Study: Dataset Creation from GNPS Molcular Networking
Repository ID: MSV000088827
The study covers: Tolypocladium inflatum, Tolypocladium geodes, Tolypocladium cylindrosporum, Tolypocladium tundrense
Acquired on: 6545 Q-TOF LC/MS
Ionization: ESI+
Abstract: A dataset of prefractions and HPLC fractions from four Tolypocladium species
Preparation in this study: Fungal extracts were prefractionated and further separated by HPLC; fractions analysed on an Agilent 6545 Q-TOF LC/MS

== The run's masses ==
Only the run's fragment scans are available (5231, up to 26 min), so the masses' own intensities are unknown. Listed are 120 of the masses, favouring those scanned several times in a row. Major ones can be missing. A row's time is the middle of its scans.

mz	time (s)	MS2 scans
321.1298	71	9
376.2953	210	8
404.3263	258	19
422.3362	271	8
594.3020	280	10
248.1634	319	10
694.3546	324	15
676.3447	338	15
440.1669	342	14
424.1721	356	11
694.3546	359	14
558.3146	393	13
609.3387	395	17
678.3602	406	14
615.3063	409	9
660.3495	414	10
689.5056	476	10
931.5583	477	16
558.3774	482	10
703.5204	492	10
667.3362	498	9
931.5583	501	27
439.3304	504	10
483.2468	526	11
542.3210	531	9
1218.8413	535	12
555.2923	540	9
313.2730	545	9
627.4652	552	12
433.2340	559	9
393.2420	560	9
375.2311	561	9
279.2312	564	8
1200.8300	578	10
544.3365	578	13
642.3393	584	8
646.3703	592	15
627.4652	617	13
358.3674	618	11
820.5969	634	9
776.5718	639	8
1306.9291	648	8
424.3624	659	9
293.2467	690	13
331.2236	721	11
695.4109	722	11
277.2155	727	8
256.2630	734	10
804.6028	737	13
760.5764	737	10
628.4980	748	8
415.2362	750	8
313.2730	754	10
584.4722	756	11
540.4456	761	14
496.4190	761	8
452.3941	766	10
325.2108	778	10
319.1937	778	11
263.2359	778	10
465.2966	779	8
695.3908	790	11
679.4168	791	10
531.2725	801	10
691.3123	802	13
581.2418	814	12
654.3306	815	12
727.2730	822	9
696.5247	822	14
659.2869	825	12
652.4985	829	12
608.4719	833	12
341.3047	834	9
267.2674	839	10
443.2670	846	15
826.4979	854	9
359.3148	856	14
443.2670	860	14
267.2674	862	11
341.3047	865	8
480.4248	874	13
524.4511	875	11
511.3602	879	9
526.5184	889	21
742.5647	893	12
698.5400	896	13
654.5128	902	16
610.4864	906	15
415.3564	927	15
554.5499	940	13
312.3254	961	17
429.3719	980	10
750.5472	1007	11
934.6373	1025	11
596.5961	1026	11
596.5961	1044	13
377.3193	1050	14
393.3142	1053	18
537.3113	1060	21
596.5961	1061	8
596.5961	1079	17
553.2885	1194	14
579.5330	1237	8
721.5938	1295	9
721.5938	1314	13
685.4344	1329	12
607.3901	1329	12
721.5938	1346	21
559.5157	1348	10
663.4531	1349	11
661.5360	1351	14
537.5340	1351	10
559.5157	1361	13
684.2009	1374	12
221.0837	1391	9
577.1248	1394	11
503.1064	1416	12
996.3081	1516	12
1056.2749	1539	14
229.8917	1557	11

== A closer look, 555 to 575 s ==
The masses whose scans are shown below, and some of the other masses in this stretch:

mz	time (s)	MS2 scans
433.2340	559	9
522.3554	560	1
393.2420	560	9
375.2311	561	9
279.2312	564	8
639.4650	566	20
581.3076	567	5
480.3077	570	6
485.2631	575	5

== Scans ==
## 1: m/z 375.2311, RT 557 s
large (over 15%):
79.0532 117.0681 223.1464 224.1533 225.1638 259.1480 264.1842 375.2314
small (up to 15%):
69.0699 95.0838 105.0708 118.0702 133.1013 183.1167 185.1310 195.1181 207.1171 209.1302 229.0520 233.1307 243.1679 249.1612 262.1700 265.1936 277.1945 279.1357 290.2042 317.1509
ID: By mass alone: 133.1013 C10H13+, 105.0708 C8H9+, 69.0699 C5H9+.

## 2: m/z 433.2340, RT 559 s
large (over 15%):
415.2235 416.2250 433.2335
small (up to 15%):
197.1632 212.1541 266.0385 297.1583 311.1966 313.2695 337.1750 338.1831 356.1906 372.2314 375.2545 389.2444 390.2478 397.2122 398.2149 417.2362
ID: Neutral losses: H2O to 415.2235, 2 H2O to 397.2122.

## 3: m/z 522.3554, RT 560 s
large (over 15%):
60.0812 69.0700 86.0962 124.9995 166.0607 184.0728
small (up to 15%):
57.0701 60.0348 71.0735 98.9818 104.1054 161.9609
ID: [M+H]+ of LPC 18:1, C26H52NO7P (rule-based lipid annotation).
Peak assignments: 57.0701 C4H9+; 60.0812 C3H10N+; 69.0700 C5H9+; 86.0962 C5H12N+; 124.9995 C2H6O4P+; 184.0728 C5H15NO4P+

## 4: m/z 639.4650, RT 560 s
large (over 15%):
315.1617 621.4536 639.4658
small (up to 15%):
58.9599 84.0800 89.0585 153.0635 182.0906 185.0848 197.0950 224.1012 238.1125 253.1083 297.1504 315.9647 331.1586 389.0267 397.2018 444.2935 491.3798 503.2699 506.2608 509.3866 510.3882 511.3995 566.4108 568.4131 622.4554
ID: Neutral losses: H2O to 621.4536. By mass alone: 84.0800 C5H10N+.

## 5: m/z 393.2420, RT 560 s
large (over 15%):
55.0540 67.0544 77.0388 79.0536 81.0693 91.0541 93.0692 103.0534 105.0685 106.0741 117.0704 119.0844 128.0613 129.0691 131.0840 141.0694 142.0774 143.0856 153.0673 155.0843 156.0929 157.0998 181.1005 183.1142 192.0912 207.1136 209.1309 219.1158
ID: Best ion formula, uncertain: C26H33O3+. (p = 0.58).
Peak assignments: 55.0540 C4H7+; 67.0544 C5H7+; 77.0388 C6H5+; 79.0536 C6H7+; 81.0693 C6H9+; 91.0541 C7H7+; 93.0692 C7H9+; 103.0534 C8H7+; 117.0704 C9H9+; 119.0844 C9H11+; 128.0613 C10H8+•; 129.0691 C10H9+; 141.0694 C11H9+; 142.0774 C11H10+•; 143.0856 C11H11+; 155.0843 C12H11+; 156.0929 C12H12+•; 181.1005 C14H13+; 209.1309 C16H17+ (C10H16O3 lost); 219.1158 C17H15+ (C9H18O3 lost)

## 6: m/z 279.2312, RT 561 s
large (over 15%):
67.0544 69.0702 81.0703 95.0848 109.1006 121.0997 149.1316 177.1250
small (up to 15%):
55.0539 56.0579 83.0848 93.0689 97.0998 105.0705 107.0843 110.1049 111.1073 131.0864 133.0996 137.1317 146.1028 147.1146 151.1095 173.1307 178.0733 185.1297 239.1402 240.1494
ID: Composition C18H31O2+; not identified further. (p = 1.00). Class: Fatty Acyls.
Peak assignments: 55.0539 C4H7+; 67.0544 C5H7+; 69.0702 C5H9+; 81.0703 C6H9+ (C12H22O2 lost); 83.0848 C6H11+ (C12H20O2 lost); 93.0689 C7H9+ (C11H22O2 lost); 95.0848 C7H11+ (C11H20O2 lost); 105.0705 C8H9+ (C10H22O2 lost); 109.1006 C8H13+ (C10H18O2 lost); 137.1317 C10H17+ (C8H14O2 lost); 149.1316 C11H17+ (C7H14O2 lost)

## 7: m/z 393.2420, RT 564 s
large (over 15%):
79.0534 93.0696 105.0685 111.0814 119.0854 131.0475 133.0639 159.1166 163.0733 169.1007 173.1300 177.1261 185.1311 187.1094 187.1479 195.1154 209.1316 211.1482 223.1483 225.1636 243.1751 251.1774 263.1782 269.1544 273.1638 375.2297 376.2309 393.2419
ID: Best ion formula, uncertain: C26H33O3+. (p = 0.84).
Peak assignments: 79.0534 C6H7+; 93.0696 C7H9+; 119.0854 C9H11+; 133.0639 C9H9O+; 159.1166 C12H15+; 169.1007 C13H13+; 177.1261 C12H17O+; 185.1311 C14H17+; 187.1479 C14H19+; 195.1154 C15H15+ (C11H18O3 lost); 209.1316 C16H17+ (C10H16O3 lost); 211.1482 C16H19+ (C10H14O3 lost); 223.1483 C17H19+ (C9H14O3 lost); 225.1636 C17H21+ (C9H12O3 lost); 243.1751 C17H23O+ (C9H10O2 lost); 263.1782 C20H23+ (C6H10O3 lost); 269.1544 C18H21O2+ (C8H12O lost); 273.1638 C21H21+ (C5H12O3 lost); 375.2297 C26H31O2+ (H2O lost); 393.2419 precursor

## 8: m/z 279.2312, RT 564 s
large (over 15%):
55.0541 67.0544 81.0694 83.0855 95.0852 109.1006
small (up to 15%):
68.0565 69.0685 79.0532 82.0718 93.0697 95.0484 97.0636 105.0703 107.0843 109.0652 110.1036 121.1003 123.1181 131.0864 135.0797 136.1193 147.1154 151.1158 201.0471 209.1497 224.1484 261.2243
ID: Composition C18H31O2+; not identified further. (p = 1.00).
Peak assignments: 55.0541 C4H7+; 67.0544 C5H7+; 79.0532 C6H7+; 81.0694 C6H9+ (C12H22O2 lost); 83.0855 C6H11+ (C12H20O2 lost); 93.0697 C7H9+ (C11H22O2 lost); 95.0484 C6H7O+ (C12H24O lost); 95.0852 C7H11+ (C11H20O2 lost); 105.0703 C8H9+ (C10H22O2 lost); 109.0652 C7H9O+ (C11H22O lost); 109.1006 C8H13+ (C10H18O2 lost); 121.1003 C9H13+ (C9H18O2 lost); 135.0797 C9H11O+ (C9H20O lost)

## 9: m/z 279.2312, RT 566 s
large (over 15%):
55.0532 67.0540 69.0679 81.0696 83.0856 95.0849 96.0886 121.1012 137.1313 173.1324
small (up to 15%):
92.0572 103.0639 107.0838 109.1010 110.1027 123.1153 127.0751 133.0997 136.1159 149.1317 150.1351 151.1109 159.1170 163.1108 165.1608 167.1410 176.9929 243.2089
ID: Composition C18H31O2+; not identified further. (p = 1.00). Class: Fatty Acyls.
Peak assignments: 55.0532 C4H7+; 67.0540 C5H7+; 81.0696 C6H9+ (C12H22O2 lost); 83.0856 C6H11+ (C12H20O2 lost); 95.0849 C7H11+ (C11H20O2 lost); 109.1010 C8H13+ (C10H18O2 lost); 121.1012 C9H13+ (C9H18O2 lost); 127.0751 C7H11O2+ (C11H20 lost); 137.1313 C10H17+ (C8H14O2 lost); 149.1317 C11H17+ (C7H14O2 lost); 151.1109 C10H15O+ (C8H16O lost); 163.1108 C11H15O+ (C7H16O lost); 243.2089 C18H27+ (2 H2O lost)

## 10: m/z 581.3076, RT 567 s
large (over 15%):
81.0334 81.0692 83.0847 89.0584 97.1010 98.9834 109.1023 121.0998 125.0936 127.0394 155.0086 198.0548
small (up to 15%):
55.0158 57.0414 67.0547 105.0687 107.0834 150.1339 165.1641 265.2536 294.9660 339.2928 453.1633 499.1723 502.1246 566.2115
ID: Best ion formula, uncertain: C32H46NaO8+. (p = 0.60).
Peak assignments: 55.0158 CH4NaO+; 67.0547 C5H7+; 81.0334 C5H5O+; 81.0692 C6H9+; 83.0847 C6H11+; 97.1010 C7H13+; 105.0687 C8H9+; 125.0936 C6H14NaO+; 127.0394 C6H7O3+; 165.1641 C12H21+; 265.2536 C18H33O+

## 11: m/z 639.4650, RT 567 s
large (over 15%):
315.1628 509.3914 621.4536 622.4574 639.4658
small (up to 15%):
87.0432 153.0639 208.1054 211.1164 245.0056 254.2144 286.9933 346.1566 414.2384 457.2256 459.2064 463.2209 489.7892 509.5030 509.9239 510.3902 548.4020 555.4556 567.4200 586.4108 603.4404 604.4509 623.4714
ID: Neutral losses: H2O to 621.4536. By mass alone: 87.0432 C4H7O2+.

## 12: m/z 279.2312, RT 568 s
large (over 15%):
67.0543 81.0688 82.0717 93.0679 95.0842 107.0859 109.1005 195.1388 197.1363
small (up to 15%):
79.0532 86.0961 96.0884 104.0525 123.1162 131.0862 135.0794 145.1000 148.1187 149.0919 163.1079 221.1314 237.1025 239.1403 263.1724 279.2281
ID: By mass alone: 123.1162 C9H15+, 109.1005 C8H13+, 107.0859 C8H11+, 86.0961 C5H12N+, 67.0543 C5H7+.

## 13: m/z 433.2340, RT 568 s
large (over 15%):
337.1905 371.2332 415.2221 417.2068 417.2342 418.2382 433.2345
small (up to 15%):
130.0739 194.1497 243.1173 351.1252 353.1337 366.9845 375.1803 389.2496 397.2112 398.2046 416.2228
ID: Neutral losses: H2O to 415.2221, 2 H2O to 397.2112.

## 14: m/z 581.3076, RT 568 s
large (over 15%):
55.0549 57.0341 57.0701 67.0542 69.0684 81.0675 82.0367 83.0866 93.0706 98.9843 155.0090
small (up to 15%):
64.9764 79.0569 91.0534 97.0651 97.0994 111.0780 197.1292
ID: By mass alone: 97.0651 C6H9O+, 93.0706 C7H9+, 91.0534 C7H7+, 67.0542 C5H7+, 57.0701 C4H9+, 57.0341 C3H5O+, 55.0549 C4H7+.

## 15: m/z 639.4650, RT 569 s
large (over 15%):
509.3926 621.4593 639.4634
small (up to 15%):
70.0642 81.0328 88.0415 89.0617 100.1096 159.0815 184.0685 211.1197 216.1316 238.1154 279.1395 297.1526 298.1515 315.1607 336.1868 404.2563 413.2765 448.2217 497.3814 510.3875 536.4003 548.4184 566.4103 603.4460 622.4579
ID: Neutral losses: 2 H2O to 603.4460. By mass alone: 70.0642 C4H8N+.

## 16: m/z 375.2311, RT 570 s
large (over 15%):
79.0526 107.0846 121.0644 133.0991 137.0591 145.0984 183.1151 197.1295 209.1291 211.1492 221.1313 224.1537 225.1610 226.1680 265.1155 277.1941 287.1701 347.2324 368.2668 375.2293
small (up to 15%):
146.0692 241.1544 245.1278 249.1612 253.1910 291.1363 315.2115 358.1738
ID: Best ion formula, uncertain: C26H31O2+. This ion alone may not settle the call.

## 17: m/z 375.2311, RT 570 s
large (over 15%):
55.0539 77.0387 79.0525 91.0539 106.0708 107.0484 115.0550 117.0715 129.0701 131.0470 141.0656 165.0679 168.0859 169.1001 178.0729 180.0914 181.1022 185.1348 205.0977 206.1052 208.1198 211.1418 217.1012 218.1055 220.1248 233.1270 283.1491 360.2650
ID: Best ion formula, uncertain: C26H31O2+. This ion alone may not settle the call. Much of the strong signal is not assigned to this ion.

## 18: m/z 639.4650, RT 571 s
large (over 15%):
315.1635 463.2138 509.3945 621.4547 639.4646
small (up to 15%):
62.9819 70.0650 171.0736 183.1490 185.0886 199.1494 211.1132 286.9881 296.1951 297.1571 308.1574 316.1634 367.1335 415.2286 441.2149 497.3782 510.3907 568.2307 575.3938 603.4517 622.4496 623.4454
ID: Neutral losses: H2O to 621.4547. By mass alone: 70.0650 C4H8N+.

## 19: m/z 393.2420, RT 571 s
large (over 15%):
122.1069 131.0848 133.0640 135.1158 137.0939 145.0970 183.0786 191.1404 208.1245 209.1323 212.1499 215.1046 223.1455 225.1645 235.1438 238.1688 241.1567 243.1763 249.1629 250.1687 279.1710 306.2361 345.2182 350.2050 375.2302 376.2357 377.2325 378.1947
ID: Best ion formula, uncertain: C26H33O3+.

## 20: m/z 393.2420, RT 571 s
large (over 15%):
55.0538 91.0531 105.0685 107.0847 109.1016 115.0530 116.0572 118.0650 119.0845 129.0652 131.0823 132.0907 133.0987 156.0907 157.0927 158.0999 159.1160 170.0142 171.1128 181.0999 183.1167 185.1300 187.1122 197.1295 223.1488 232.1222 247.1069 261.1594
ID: Best ion formula, uncertain: C26H33O3+. Much of the strong signal is not assigned to this ion.

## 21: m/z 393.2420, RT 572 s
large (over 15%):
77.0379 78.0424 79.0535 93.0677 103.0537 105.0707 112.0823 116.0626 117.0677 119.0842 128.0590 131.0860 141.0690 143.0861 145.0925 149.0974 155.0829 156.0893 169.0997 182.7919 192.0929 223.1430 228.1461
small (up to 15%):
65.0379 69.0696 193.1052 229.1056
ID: Best ion formula, uncertain: C26H33O3+.

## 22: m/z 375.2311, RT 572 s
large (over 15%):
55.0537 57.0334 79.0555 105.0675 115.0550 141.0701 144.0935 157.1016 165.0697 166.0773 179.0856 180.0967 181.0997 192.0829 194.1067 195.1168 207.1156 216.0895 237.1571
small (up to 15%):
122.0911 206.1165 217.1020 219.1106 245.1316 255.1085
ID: Best ion formula, uncertain: C26H31O2+. (p = 0.60).
Peak assignments: 55.0537 C4H7+; 57.0334 C3H5O+; 115.0550 C9H7+; 141.0701 C11H9+; 144.0935 C11H12+•; 157.1016 C12H13+; 165.0697 C13H9+; 166.0773 C13H10+•; 179.0856 C14H11+ (C12H20O2 lost); 195.1168 C15H15+ (C11H16O2 lost); 207.1156 C16H15+ (C10H16O2 lost); 217.1020 C17H13+ (C9H18O2 lost); 245.1316 C19H17+ (C7H14O2 lost)

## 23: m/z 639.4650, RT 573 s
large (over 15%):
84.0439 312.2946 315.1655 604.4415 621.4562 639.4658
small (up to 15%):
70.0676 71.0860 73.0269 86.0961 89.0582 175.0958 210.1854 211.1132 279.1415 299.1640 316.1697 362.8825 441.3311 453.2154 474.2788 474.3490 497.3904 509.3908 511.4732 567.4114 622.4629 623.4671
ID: Neutral losses: H2O to 621.4562. By mass alone: 86.0961 C5H12N+, 84.0439 C4H6NO+, 71.0860 C5H11+.

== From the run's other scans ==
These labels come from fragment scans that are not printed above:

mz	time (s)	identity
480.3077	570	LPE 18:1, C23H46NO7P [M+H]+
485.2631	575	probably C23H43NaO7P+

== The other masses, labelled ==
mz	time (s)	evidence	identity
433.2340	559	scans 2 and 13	unknown
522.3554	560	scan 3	LPC 18:1, C26H52NO7P [M+H]+
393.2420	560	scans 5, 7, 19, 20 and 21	tentatively C26H33O3+
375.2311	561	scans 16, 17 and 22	tentatively C26H31O2+
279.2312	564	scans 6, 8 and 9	C18H31O2+
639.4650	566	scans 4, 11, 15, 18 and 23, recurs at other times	unknown (perhaps background, or a peak's tail)
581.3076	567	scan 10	tentatively C32H46NaO8+